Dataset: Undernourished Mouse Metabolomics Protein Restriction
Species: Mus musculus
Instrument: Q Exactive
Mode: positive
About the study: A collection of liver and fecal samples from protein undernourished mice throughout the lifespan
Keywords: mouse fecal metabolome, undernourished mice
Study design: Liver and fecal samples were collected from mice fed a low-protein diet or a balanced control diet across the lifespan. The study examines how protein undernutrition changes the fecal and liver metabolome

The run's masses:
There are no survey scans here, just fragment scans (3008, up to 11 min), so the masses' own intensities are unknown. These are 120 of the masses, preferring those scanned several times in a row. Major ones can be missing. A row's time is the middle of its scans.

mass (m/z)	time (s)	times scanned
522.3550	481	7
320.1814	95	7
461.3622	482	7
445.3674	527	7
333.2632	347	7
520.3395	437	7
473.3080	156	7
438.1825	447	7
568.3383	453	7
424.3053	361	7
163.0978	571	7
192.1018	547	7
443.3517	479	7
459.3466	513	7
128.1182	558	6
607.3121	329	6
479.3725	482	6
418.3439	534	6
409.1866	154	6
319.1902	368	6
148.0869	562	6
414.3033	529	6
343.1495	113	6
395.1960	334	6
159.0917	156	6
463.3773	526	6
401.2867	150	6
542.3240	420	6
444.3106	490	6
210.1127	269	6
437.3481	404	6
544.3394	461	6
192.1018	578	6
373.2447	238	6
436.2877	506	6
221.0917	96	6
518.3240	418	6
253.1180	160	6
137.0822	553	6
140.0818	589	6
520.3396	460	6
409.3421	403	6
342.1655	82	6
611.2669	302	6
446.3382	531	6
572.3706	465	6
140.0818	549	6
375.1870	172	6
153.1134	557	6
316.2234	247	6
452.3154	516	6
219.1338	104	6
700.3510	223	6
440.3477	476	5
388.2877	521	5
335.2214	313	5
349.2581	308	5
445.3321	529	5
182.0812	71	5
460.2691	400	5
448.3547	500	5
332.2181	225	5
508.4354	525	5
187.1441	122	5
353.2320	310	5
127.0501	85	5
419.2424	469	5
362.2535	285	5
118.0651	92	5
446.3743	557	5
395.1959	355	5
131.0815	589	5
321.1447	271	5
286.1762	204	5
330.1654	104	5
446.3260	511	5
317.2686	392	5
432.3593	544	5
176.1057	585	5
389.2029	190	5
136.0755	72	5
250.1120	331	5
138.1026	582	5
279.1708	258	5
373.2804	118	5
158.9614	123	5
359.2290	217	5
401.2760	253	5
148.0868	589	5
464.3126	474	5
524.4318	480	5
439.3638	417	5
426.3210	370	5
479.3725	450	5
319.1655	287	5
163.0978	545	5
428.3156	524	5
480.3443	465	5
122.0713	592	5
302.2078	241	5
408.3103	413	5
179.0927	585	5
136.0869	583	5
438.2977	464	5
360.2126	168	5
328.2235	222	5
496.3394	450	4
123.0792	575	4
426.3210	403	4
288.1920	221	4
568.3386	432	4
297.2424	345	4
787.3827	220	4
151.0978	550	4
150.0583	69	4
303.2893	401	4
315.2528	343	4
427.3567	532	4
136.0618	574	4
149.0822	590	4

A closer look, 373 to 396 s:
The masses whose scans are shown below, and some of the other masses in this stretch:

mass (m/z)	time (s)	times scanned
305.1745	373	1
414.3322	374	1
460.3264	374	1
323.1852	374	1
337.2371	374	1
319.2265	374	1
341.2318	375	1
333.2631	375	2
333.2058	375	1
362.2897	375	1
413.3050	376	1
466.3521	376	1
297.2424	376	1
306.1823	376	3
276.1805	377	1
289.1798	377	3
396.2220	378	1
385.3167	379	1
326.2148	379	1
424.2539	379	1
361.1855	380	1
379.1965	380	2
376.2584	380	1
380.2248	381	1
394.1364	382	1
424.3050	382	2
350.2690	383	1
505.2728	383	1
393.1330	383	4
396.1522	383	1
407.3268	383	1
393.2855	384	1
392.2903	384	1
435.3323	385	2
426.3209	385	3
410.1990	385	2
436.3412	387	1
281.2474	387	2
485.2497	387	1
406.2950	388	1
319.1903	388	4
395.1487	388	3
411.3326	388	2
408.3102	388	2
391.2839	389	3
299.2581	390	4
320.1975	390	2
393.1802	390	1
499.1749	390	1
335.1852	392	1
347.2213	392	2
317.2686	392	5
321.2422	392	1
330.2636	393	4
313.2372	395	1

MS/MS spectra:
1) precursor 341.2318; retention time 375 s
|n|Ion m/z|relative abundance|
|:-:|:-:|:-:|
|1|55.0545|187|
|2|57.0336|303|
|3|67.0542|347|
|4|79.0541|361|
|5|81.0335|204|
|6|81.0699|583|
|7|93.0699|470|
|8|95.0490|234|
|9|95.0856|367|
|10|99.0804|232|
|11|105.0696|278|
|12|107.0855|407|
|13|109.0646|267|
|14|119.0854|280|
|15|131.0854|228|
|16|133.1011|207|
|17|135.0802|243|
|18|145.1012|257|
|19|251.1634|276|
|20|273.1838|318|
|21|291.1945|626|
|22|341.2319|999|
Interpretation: The ion is C19H33O5+. (p = 0.98).
Assigned peaks: 55.0545: C4H7+; 57.0336: C3H5O+; 67.0542: C5H7+; 79.0541: C6H7+; 81.0335: C5H5O+; 81.0699: C6H9+; 93.0699: C7H9+; 95.0490: C6H7O+; 95.0856: C7H11+; 99.0804: C6H11O+; 105.0696: C8H9+; 107.0855: C8H11+; 109.0646: C7H9O+; 119.0854: C9H11+; 131.0854: C10H11+; 133.1011: C10H13+; 135.0802: C9H11O+; 145.1012: C11H13+; 251.1634: C15H23O3+ (loss of C4H10O2); 273.1838: C18H25O2+; 291.1945: C18H27O3+; 341.2319: C19H33O5+ precursor

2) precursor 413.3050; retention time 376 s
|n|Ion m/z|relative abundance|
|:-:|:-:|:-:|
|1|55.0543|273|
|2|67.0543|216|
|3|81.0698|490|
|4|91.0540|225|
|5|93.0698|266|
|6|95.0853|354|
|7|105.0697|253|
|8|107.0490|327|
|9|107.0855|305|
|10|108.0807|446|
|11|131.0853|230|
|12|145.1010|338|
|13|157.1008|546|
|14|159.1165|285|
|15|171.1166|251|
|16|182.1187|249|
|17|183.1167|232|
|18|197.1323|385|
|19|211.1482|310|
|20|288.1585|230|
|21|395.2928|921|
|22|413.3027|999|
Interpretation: The ion is C27H41O3+. (p = 1.00). Likely class: Steroids and steroid derivatives.
Assigned peaks: 55.0543: C4H7+; 67.0543: C5H7+; 81.0698: C6H9+; 91.0540: C7H7+; 93.0698: C7H9+; 95.0853: C7H11+; 105.0697: C8H9+; 107.0490: C7H7O+; 107.0855: C8H11+; 131.0853: C10H11+; 145.1010: C11H13+; 157.1008: C12H13+; 159.1165: C12H15+; 171.1166: C13H15+; 183.1167: C14H15+; 197.1323: C15H17+; 211.1482: C16H19+; 395.2928: C27H39O2+ (loss of H2O); 413.3027: C27H41O3+ precursor

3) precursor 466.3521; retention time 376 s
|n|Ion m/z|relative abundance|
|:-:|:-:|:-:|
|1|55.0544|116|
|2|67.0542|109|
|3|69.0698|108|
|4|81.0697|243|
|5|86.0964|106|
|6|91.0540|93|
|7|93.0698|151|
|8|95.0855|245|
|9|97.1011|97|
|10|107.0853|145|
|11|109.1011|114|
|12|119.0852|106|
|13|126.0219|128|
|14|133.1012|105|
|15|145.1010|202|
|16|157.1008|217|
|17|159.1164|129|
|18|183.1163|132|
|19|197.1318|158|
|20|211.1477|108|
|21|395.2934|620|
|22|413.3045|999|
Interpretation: The ion is C27H48NO5+. (p = 0.99).
Assigned peaks: 55.0544: C4H7+; 67.0542: C5H7+; 69.0698: C5H9+; 81.0697: C6H9+; 91.0540: C7H7+; 93.0698: C7H9+; 95.0855: C7H11+; 97.1011: C7H13+; 107.0853: C8H11+; 109.1011: C8H13+; 119.0852: C9H11+; 133.1012: C10H13+; 145.1010: C11H13+; 157.1008: C12H13+; 159.1164: C12H15+; 183.1163: C14H15+; 197.1318: C15H17+; 211.1477: C16H19+; 395.2934: C27H39O2+; 413.3045: C27H41O3+ (loss of 2 H2O + NH3)

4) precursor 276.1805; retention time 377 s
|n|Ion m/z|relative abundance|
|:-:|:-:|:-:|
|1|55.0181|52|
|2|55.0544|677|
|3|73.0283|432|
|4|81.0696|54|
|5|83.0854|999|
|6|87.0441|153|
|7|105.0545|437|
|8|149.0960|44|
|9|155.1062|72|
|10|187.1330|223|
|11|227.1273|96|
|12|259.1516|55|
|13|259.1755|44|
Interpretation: The ion is C13H26NO5+. (p = 1.00).
Assigned peaks: 55.0181: C3H3O+; 55.0544: C4H7+; 73.0283: C3H5O2+; 81.0696: C6H9+; 83.0854: C6H11+; 87.0441: C4H7O2+; 105.0545: C4H9O3+; 149.0960: C10H13O+; 155.1062: C9H15O2+; 187.1330: C10H19O3+ (loss of C3H7NO2); 227.1273: C12H19O4+

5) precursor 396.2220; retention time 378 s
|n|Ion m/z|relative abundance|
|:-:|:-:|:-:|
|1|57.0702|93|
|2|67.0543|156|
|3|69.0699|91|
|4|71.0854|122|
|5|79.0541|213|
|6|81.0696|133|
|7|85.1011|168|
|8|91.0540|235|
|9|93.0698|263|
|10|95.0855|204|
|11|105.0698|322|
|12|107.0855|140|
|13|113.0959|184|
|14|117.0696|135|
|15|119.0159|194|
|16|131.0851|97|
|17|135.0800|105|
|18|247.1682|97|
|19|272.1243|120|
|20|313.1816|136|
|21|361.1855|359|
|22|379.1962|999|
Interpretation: Best formula C17H30O9 as [M+NH4]+; not identified further.
Assigned peaks: 57.0702: C4H9+; 67.0543: C5H7+; 69.0699: C5H9+; 71.0854: C5H11+; 79.0541: C6H7+; 81.0696: C6H9+; 85.1011: C6H13+; 91.0540: C7H7+; 93.0698: C7H9+; 95.0855: C7H11+; 105.0698: C8H9+; 107.0855: C8H11+; 113.0959: C7H13O+; 117.0696: C9H9+; 131.0851: C10H11+; 135.0800: C9H11O+; 247.1682: C16H23O2+; 361.1855: C17H29O8+ (loss of H2O + NH3); 379.1962: C17H31O9+ (loss of NH3)

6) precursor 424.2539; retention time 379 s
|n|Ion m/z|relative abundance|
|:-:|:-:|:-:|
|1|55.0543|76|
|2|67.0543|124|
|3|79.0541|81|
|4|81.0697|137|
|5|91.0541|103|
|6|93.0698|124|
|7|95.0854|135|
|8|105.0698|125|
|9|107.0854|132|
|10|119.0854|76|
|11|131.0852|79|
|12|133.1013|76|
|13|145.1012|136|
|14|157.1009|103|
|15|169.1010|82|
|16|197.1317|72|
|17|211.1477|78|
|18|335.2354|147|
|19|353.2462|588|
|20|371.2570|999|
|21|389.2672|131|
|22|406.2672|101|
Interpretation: By mass alone: 169.1010 C13H13+, 157.1009 C12H13+, 145.1012 C11H13+, 133.1013 C10H13+, 131.0852 C10H11+, 119.0854 C9H11+, 107.0854 C8H11+, 105.0698 C8H9+, 95.0854 C7H11+, 93.0698 C7H9+, 91.0541 C7H7+, 81.0697 C6H9+, 79.0541 C6H7+, 67.0543 C5H7+, 55.0543 C4H7+.

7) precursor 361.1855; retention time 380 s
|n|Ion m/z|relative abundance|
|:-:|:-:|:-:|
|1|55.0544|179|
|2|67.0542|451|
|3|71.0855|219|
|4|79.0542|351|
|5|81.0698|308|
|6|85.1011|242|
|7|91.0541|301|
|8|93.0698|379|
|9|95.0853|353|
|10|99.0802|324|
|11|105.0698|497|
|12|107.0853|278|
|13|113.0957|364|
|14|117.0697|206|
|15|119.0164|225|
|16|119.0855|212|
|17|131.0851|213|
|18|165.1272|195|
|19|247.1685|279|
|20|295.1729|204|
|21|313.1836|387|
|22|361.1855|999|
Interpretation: Elutes with scan 5, and together they fit one molecule, C17H30O9, as [M+NH4]+ there and [M+H-H2O]+ here. Going by this scan only: By mass alone: 165.1272 C11H17O+, 131.0851 C10H11+, 119.0855 C9H11+, 117.0697 C9H9+, 113.0957 C7H13O+, 107.0853 C8H11+, 105.0698 C8H9+, 99.0802 C6H11O+, 95.0853 C7H11+, 93.0698 C7H9+, 91.0541 C7H7+, 85.1011 C6H13+, 81.0698 C6H9+, 79.0542 C6H7+, 71.0855 C5H11+, 67.0542 C5H7+, 55.0544 C4H7+. Often a marker: 91.0541 (benzyl or tropylium); isomers are possible. Tentative formulas, best first: C18H33O3S2+, score 0.26.

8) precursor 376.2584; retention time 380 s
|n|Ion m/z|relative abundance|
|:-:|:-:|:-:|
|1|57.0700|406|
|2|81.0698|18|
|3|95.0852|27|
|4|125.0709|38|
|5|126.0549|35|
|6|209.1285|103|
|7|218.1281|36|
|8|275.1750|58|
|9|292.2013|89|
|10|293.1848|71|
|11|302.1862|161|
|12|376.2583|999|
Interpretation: Likely CC(C)(C)C(=O)Nc1cc(NC(=O)C(C)(C)C)cc(NC(=O)C(C)(C)C)c1 (C21H33N3O3, [M+H]+). (p = 0.74). Likely class: Benzene and substituted derivatives.
Chance of each structure for C21H33N3O3 [M+H]+: 74% CC(C)(C)C(=O)Nc1cc(NC(=O)C(C)(C)C)cc(NC(=O)C(C)(C)C)c1; 26% something else
Assigned peaks: 57.0700: C4H9+; 81.0698: C6H9+; 95.0852: C7H11+; 125.0709: C6H9N2O+; 126.0549: C6H8NO2+; 209.1285: C11H17N2O2+; 218.1281: C12H16N3O+; 275.1750: C16H23N2O2+; 292.2013: C16H26N3O2+ (loss of C5H8O); 293.1848: C16H25N2O3+ (loss of C5H9N); 302.1862: C17H24N3O2+ (loss of C4H10O); 376.2583: C21H34N3O3+ precursor

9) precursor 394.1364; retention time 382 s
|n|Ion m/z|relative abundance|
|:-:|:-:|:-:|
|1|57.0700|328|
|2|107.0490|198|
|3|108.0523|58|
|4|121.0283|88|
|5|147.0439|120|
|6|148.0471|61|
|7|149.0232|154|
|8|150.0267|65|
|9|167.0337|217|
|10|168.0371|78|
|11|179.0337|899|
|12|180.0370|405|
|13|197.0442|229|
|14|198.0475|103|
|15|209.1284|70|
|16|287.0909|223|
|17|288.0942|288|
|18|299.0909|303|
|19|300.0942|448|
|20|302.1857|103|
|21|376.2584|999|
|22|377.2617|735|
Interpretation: The ion is C23H21O6+. The selected precursor is its M+1 isotope peak.

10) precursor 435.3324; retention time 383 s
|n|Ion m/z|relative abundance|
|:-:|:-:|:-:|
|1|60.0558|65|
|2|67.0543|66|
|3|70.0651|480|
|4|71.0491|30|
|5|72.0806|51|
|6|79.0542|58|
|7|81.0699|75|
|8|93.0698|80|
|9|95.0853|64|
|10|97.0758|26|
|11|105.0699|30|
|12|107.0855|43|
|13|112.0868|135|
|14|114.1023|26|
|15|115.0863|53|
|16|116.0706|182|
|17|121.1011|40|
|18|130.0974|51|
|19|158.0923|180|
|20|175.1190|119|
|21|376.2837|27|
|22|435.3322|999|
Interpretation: Ion C24H43N4O3+, likely [M+H]+ of C24H42N4O3; structure open. (p = 0.98). Likely class: Carboxylic acids and derivatives.
Assigned peaks: 67.0543: C5H7+; 70.0651: C4H8N+; 71.0491: C4H7O+; 72.0806: C4H10N+; 79.0542: C6H7+; 81.0699: C6H9+; 93.0698: C7H9+; 95.0853: C7H11+; 97.0758: C5H9N2+; 105.0699: C8H9+; 107.0855: C8H11+; 112.0868: C5H10N3+; 114.1023: C5H12N3+; 115.0863: C5H11N2O+; 116.0706: C5H10NO2+; 121.1011: C9H13+; 130.0974: C5H12N3O+; 158.0923: C6H12N3O2+; 175.1190: C6H15N4O2+; 376.2837: C23H38NO3+ (loss of CH5N3); 435.3322: C24H43N4O3+ precursor

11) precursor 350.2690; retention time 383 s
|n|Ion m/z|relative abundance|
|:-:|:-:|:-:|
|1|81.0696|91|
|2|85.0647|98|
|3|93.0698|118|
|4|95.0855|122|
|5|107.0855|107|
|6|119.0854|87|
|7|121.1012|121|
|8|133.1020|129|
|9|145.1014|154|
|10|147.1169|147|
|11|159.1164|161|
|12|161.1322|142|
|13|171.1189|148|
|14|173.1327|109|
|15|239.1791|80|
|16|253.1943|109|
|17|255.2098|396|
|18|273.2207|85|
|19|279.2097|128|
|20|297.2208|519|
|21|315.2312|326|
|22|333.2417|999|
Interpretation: [M+NH4]+ of C21H32O3; a weak lead is Alfaxalone, CC(=O)C1CCC2C3CCC4CC(O)CCC4(C)C3C(=O)CC12C or something close to it. (p = 0.55).
Chance of each structure for C21H32O3 [M+NH4]+: 27% Alfaxalone, CC(=O)C1CCC2C3CCC4CC(O)CCC4(C)C3C(=O)CC12C; 9% CC(=O)C1CCC2C3CCC4CC(O)CCC4(C)C3C3OC3C12C; 7% 17-Hydroxypregnane-3,20-dione, CC(=O)C1(O)CCC2C3CCC4CC(=O)CCC4(C)C3CCC21C; 4% CC(=O)C12OC1CC1C3CCC4CC(O)CCC4(C)C3CCC12C; 53% something else
Assigned peaks: 81.0696: C6H9+; 85.0647: C5H9O+; 93.0698: C7H9+; 95.0855: C7H11+; 107.0855: C8H11+; 119.0854: C9H11+; 121.1012: C9H13+; 133.1020: C10H13+; 145.1014: C11H13+; 147.1169: C11H15+; 159.1164: C12H15+; 161.1322: C12H17+; 173.1327: C13H17+; 239.1791: C18H23+; 253.1943: C19H25+; 255.2098: C19H27+; 273.2207: C19H29O+ (loss of C2H7NO2); 279.2097: C21H27+; 297.2208: C21H29O+ (loss of 2 H2O + NH3); 315.2312: C21H31O2+ (loss of H2O + NH3); 333.2417: C21H33O3+ (loss of NH3)

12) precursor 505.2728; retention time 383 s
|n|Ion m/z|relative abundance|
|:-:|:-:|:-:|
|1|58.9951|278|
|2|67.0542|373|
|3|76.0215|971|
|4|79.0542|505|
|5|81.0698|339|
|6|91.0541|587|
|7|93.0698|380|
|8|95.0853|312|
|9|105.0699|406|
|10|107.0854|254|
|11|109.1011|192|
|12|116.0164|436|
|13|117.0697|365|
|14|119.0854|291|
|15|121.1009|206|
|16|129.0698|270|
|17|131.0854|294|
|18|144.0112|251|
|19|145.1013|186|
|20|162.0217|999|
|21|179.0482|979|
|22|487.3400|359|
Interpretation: Tentative composition C27H41N2O5S+. (p = 0.64).
Assigned peaks: 58.9951: C2H3S+; 67.0542: C5H7+; 76.0215: C2H6NS+; 79.0542: C6H7+; 81.0698: C6H9+; 91.0541: C7H7+; 93.0698: C7H9+; 95.0853: C7H11+; 105.0699: C8H9+; 107.0854: C8H11+; 109.1011: C8H13+; 116.0164: C4H6NOS+; 117.0697: C9H9+; 119.0854: C9H11+; 121.1009: C9H13+; 129.0698: C10H9+; 131.0854: C10H11+; 144.0112: C5H6NO2S+; 145.1013: C11H13+; 162.0217: C5H8NO3S+

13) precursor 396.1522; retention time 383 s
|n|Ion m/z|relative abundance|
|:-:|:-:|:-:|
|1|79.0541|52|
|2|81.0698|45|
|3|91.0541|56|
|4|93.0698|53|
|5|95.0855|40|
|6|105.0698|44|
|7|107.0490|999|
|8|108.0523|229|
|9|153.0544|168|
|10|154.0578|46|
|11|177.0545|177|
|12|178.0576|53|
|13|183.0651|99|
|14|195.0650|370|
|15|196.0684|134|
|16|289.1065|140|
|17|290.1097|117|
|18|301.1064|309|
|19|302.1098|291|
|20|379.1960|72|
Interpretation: By mass alone: 153.0544 C8H9O3+, 107.0490 C7H7O+, 93.0698 C7H9+, 91.0541 C7H7+, 79.0541 C6H7+.

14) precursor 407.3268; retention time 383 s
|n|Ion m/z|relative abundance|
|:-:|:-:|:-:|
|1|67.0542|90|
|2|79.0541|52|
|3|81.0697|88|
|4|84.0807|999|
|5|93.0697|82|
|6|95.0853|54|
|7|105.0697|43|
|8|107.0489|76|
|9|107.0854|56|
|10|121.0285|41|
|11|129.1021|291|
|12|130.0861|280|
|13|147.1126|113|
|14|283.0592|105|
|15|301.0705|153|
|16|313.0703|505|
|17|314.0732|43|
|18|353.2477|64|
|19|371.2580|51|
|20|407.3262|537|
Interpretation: By mass alone: 147.1126 C6H15N2O2+, 130.0861 C6H12NO2+, 129.1021 C6H13N2O+, 107.0854 C8H11+, 107.0489 C7H7O+, 95.0853 C7H11+, 93.0697 C7H9+, 84.0807 C5H10N+, 81.0697 C6H9+, 79.0541 C6H7+, 67.0542 C5H7+. Often a marker: 84.0807 (lysine or pipecolate immonium); isomers are possible.

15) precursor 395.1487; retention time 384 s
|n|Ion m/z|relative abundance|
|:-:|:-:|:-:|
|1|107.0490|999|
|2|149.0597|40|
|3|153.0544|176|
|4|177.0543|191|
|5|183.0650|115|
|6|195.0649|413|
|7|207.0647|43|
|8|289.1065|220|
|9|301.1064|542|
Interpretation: [M+H]+ of C23H22O6; best candidate, uncertain: COc1cc(O)c(Cc2ccccc2O)c(O)c1C(=O)CCc1ccc(O)cc1. (p = 0.60). Likely class: Diarylheptanoids.
Chance of each structure for C23H22O6 [M+H]+: 60% COc1cc(O)c(Cc2ccccc2O)c(O)c1C(=O)CCc1ccc(O)cc1; 40% something else
Assigned peaks: 107.0490: C7H7O+; 149.0597: C9H9O2+; 153.0544: C8H9O3+; 177.0543: C10H9O3+; 183.0650: C9H11O4+; 195.0649: C10H11O4+; 207.0647: C11H11O4+; 289.1065: C16H17O5+; 301.1064: C17H17O5+ (loss of C6H6O)

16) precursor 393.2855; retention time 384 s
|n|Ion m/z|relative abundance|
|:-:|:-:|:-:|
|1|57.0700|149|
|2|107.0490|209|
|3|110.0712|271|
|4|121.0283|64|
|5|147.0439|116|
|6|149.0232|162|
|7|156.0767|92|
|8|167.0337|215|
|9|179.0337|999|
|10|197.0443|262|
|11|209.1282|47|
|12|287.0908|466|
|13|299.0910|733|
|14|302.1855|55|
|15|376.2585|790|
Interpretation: Appears at about the same time as scan 8, and together they fit one molecule, C21H33N3O3, as [M+H]+ there and [M+NH4]+ here. So this ion is probably C21H37N4O3+.

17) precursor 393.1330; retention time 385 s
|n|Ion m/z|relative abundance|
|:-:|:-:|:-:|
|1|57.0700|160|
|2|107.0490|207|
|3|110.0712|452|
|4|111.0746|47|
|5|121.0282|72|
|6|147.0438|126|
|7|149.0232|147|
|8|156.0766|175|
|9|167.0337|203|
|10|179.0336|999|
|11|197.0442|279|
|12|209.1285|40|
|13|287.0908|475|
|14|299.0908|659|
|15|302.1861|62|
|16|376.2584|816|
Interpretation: Ion C23H21O6+, likely [M+H]+ of C23H20O6; structure open. (p = 0.96). Likely class: Diarylheptanoids.
Chance of each structure for C23H20O6 [M+H]+: 18% COc1cc(O)c(Cc2ccccc2O)c(O)c1C(=O)C=Cc1ccc(O)cc1; 8% Methylphelligrin B, COc1cc(O)c2c(c1Cc1ccccc1O)OC(c1ccc(O)cc1)CC2=O; 4% COc1cc(O)c(Cc2ccccc2O)c2c1C(=O)CC(c1ccc(O)cc1)O2 (in silico); 70% something else
Assigned peaks: 57.0700: C4H9+; 107.0490: C7H7O+; 121.0282: C7H5O2+; 147.0438: C9H7O2+; 149.0232: C8H5O3+; 167.0337: C8H7O4+; 179.0336: C9H7O4+; 197.0442: C9H9O5+; 287.0908: C16H15O5+; 299.0908: C17H15O5+ (loss of C6H6O)

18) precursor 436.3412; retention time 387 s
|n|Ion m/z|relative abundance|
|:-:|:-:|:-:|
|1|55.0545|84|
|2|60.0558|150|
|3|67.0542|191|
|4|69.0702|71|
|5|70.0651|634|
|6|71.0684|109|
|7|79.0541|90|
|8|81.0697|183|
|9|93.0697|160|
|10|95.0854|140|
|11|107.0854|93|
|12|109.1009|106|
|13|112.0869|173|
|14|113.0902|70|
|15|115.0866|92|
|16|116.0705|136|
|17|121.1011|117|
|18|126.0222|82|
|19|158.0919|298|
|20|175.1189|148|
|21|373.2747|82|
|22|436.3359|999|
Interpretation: By mass alone: 158.0919 C6H12N3O2+, 121.1011 C9H13+, 116.0705 C5H10NO2+, 115.0866 C5H11N2O+, 112.0869 C5H10N3+, 109.1009 C8H13+, 107.0854 C8H11+, 95.0854 C7H11+, 93.0697 C7H9+, 81.0697 C6H9+, 79.0541 C6H7+, 70.0651 C4H8N+, 69.0702 C5H9+, 67.0542 C5H7+, 55.0545 C4H7+. Often a marker: 70.0651 (proline immonium); isomers are possible.

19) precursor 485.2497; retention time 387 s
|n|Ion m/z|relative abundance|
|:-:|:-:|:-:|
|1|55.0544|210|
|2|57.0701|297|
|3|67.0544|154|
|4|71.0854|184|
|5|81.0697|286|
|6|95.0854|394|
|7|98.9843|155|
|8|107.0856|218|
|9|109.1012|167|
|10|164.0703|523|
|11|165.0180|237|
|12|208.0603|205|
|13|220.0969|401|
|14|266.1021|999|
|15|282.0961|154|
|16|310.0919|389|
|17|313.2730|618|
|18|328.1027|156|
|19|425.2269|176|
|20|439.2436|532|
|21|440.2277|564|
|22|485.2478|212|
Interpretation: Mass differences fit CH3NO to 440.2277, CH2O2 to 439.2436. Tentative formulas, best first: C23H37N2O9+, score 0.74. If right, neutral C23H36N2O9, [M+H]+. Under C23H37N2O9+: assigned product ions: 440.2277 C22H34NO8+, 439.2436 C22H35N2O7+, 425.2269 C21H33N2O7+, 328.1027 C14H18NO8+, 310.0919 C14H16NO7+, 282.0961 C13H16NO6+, 266.1021 C13H16NO5+, 220.0969 C12H14NO3+, 208.0603 C10H10NO4+, 165.0180 C8H5O4+, 164.0703 C9H10NO2+, 109.1012 C8H13+, 107.0856 C8H11+, 95.0854 C7H11+, 81.0697 C6H9+, 71.0854 C5H11+, 67.0544 C5H7+, 57.0701 C4H9+, 55.0544 C4H7+.

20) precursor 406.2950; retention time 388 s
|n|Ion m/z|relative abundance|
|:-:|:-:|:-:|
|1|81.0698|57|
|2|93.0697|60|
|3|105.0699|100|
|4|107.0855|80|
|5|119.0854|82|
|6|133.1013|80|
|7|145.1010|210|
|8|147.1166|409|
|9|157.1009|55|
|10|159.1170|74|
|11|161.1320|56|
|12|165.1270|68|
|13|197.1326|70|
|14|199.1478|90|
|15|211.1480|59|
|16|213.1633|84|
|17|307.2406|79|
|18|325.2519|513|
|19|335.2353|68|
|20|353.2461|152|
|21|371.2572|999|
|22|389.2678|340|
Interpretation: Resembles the [M+NH4]+ spectrum of Dehydrocholic acid (CC(CCC(=O)O)C1CCC2C3C(=O)CC4CC(=O)CCC4(C)C3CC(=O)C12C, m/z 420.2744); the precursor differs by +H2 -O. Likely C24H36O4, observed as [M+NH4]+. The link is tentative.
Assigned peaks: 93.0697: C7H9+; 105.0699: C8H9+; 107.0855: C8H11+; 119.0854: C9H11+; 145.1010: C11H13+; 147.1166: C11H15+; 157.1009: C12H13+; 159.1170: C12H15+; 197.1326: C15H17+; 211.1480: C16H19+; 307.2406: C23H31+; 325.2519: C23H33O+; 335.2353: C24H31O+; 353.2461: C24H33O2+ (loss of 2 H2O + NH3); 371.2572: C24H35O3+ (loss of H2O + NH3); 389.2678: C24H37O4+ (loss of NH3)

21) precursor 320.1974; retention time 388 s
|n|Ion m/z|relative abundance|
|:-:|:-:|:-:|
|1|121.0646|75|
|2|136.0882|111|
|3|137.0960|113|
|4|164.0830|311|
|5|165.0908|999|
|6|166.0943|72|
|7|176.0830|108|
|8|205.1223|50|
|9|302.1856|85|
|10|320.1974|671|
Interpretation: By mass alone: 137.0960 C9H13O+, 121.0646 C8H9O+. Tentative formulas, best first: C17H26N3O3+, score 0.43.

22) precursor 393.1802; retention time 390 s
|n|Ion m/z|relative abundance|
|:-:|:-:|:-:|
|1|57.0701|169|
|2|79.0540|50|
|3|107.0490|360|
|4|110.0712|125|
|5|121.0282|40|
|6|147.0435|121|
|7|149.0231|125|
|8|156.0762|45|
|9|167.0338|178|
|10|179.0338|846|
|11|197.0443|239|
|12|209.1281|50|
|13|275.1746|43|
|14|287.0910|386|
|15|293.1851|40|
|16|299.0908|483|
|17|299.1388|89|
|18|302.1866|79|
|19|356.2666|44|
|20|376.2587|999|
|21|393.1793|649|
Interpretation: Tentative composition C23H25N2O4+. A better scan would help confirm this.

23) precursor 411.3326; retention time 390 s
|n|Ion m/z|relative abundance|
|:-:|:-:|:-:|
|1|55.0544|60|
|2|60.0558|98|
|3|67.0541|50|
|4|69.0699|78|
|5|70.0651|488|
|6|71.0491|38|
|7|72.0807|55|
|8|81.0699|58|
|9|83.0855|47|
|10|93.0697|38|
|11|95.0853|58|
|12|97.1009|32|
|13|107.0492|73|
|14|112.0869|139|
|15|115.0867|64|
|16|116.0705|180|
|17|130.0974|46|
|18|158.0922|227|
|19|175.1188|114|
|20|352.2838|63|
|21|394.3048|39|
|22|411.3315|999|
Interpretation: Tentatively the lipid FA 16:1 amide of arginine (C22H42N4O3, [M+H]+). (p = 0.79).
Assigned peaks: 55.0544: C4H7+; 67.0541: C5H7+; 69.0699: C5H9+; 70.0651: C4H8N+; 71.0491: C4H7O+; 72.0807: C4H10N+; 81.0699: C6H9+; 83.0855: C6H11+; 93.0697: C7H9+; 95.0853: C7H11+; 97.1009: C7H13+; 107.0492: C7H7O+; 112.0869: C5H10N3+; 115.0867: C5H11N2O+; 116.0705: C5H10NO2+; 130.0974: C5H12N3O+; 158.0922: C6H12N3O2+; 175.1188: C6H15N4O2+; 352.2838: C21H38NO3+ (loss of CH5N3); 394.3048: C22H40N3O3+ (loss of NH3); 411.3315: C22H43N4O3+ precursor

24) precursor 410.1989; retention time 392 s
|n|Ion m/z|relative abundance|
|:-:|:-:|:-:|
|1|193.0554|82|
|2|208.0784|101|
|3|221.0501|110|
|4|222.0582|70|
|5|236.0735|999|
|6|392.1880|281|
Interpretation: Tentative composition C21H32NO5S+. (p = 0.54).
Chance of each structure for C21H31NO5S [M+H]+: 12% 15-methoxylatrunculin B, COC1(C2CSC(=O)N2)CC2CC(CCC(C)C=CCCC(C)=CC(=O)O2)O1; 7% COC1CCC(C)C=CCCC(C)=CC(=O)OC(CC(=O)C2CSC(=O)N2)C1; 6% CC1=CC(=O)OC2CC(CCC(C)(C)C=CCC1)OC(O)(C1CSC(=O)N1)C2; 4% CCC1C=CCCC(C)=CC(=O)OC2CC(CC1)OC(O)(C1CSC(=O)N1)C2; 4% CC1=CC(=O)OC2CC(CCC(C)C=CCC1)OC(O)(C1CCSC(=O)N1)C2; 67% something else
Assigned peaks: 208.0784: C11H14NOS+; 221.0501: C11H11NO2S+•; 222.0582: C11H12NO2S+; 236.0735: C12H14NO2S+; 392.1880: C21H30NO4S+ (loss of H2O)

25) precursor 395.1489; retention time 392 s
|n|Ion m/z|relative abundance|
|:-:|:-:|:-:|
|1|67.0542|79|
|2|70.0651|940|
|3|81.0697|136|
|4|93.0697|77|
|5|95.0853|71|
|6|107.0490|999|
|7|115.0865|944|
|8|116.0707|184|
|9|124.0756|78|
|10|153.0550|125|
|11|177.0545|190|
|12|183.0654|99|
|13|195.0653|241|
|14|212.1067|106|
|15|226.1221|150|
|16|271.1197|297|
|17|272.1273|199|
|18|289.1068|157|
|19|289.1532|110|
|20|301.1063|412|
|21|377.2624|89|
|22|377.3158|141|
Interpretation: By mass alone: 153.0550 C8H9O3+, 124.0756 C7H10NO+, 116.0707 C5H10NO2+, 115.0865 C5H11N2O+, 107.0490 C7H7O+, 95.0853 C7H11+, 93.0697 C7H9+, 81.0697 C6H9+, 70.0651 C4H8N+, 67.0542 C5H7+. Often a marker: 70.0651 (proline immonium); isomers are possible.

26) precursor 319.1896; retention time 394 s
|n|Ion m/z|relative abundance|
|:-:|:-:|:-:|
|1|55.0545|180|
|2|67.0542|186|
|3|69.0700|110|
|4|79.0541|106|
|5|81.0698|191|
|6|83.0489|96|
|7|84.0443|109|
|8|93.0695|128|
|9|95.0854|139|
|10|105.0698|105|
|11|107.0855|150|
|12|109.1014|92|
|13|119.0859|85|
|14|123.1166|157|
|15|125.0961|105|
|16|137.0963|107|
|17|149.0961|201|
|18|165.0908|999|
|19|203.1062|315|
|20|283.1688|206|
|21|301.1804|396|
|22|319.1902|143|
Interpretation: Ion C19H27O4+, likely [M+H]+ of C19H26O4; structure open. (p = 0.83).
Chance of each structure for C19H26O4 [M+H]+: 12% Cc1c(C)c2c(c(C)c1O)C=CC(C)(CCCC(C)C(=O)O)O2 (in silico); 88% something else
Assigned peaks: 55.0545: C4H7+; 67.0542: C5H7+; 69.0700: C5H9+; 79.0541: C6H7+; 81.0698: C6H9+; 83.0489: C5H7O+; 93.0695: C7H9+; 95.0854: C7H11+; 105.0698: C8H9+; 107.0855: C8H11+; 109.1014: C8H13+; 119.0859: C9H11+; 123.1166: C9H15+; 125.0961: C8H13O+; 137.0963: C9H13O+; 149.0961: C10H13O+; 165.0908: C10H13O2+; 203.1062: C13H15O2+; 283.1688: C19H23O2+ (loss of 2 H2O); 301.1804: C19H25O3+ (loss of H2O); 319.1902: C19H27O4+ precursor

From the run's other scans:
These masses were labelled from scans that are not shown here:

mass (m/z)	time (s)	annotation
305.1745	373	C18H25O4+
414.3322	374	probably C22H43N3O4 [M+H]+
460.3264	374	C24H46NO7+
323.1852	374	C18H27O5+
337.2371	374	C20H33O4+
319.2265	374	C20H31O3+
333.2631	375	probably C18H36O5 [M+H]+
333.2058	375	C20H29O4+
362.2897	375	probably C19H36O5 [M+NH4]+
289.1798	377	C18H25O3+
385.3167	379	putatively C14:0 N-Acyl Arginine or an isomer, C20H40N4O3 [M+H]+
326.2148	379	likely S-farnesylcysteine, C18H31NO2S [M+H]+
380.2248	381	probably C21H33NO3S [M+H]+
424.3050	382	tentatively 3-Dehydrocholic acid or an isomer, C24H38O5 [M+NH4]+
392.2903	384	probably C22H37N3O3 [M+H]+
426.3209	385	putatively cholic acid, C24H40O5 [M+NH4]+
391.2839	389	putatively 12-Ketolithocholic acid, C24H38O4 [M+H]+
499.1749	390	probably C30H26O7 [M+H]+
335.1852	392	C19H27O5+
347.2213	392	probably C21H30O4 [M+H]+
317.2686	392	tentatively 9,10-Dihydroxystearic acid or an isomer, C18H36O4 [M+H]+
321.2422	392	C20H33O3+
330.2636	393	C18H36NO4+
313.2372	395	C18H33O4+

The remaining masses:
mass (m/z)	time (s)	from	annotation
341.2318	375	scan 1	C19H33O5+
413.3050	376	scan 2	C27H41O3+
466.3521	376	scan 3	C27H48NO5+
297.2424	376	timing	probably [M+H-2H2O]+ of the molecule that gives 333.2631 (C18H36O5)
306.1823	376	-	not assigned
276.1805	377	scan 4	C13H26NO5+
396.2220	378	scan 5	probably C17H30O9 [M+NH4]+
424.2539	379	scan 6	not assigned
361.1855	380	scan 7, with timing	probably [M+H-H2O]+ of the molecule that gives 396.2220 (C17H30O9)
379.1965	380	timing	probably [M+H]+ of the molecule that gives 396.2220 (C17H30O9)
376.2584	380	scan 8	likely CC(C)(C)C(=O)Nc1cc(NC(=O)C(C)(C)C)cc(NC(=O)C(C)(C)C)c1, C21H33N3O3 [M+H]+, usually a lab contaminant
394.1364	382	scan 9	perhaps an isotope peak of C23H21O6+
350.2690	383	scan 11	tentatively Alfaxalone or an isomer, C21H32O3 [M+NH4]+
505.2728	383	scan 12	tentatively C27H41N2O5S+
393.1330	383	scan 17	probably C23H20O6 [M+H]+
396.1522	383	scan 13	not assigned
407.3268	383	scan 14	not assigned
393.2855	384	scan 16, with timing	probably [M+NH4]+ of the molecule that gives 376.2584 (C21H33N3O3), usually a lab contaminant
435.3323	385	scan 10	probably C24H42N4O3 [M+H]+
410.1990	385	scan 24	tentatively C21H32NO5S+
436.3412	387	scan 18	not assigned
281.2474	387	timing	probably [M+H-2H2O]+ of the molecule that gives 317.2686 (tentatively 9,10-Dihydroxystearic acid or an isomer)
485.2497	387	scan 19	not assigned
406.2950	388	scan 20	probably C24H36O4 [M+NH4]+
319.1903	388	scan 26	probably C19H26O4 [M+H]+
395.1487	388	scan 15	tentatively COc1cc(O)c(Cc2ccccc2O)c(O)c1C(=O)CCc1ccc(O)cc1, C23H22O6 [M+H]+
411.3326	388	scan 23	tentatively FA 16:1 amide of arginine, C22H42N4O3 [M+H]+
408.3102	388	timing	probably [M+NH4]+ of the molecule that gives 391.2839 (putatively 12-Ketolithocholic acid)
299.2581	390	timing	probably [M+H-H2O]+ of the molecule that gives 317.2686 (tentatively 9,10-Dihydroxystearic acid or an isomer)
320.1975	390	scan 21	not assigned
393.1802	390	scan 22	tentatively C23H25N2O4+

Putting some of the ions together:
- At 375 s, 2 masses probably come from one molecule, C18H36O5: 333.2631 [M+H]+ and 297.2424 [M+H-2H2O]+.
- At 378 s, 3 masses probably come from one molecule, C17H30O9: 396.2220 [M+NH4]+, 379.1965 [M+H]+ and 361.1855 [M+H-H2O]+.
- At 380 s, 2 masses probably come from one molecule, likely CC(C)(C)C(=O)Nc1cc(NC(=O)C(C)(C)C)cc(NC(=O)C(C)(C)C)c1 (C21H33N3O3), usually a lab contaminant: 376.2584 [M+H]+ and 393.2855 [M+NH4]+.
- At 389 s, 2 masses probably come from one molecule, putatively 12-Ketolithocholic acid (C24H38O4): 391.2839 [M+H]+ and 408.3102 [M+NH4]+.
- At 392 s, 3 masses probably come from one molecule, tentatively 9,10-Dihydroxystearic acid or an isomer (C18H36O4): 317.2686 [M+H]+, 299.2581 [M+H-H2O]+ and 281.2474 [M+H-2H2O]+.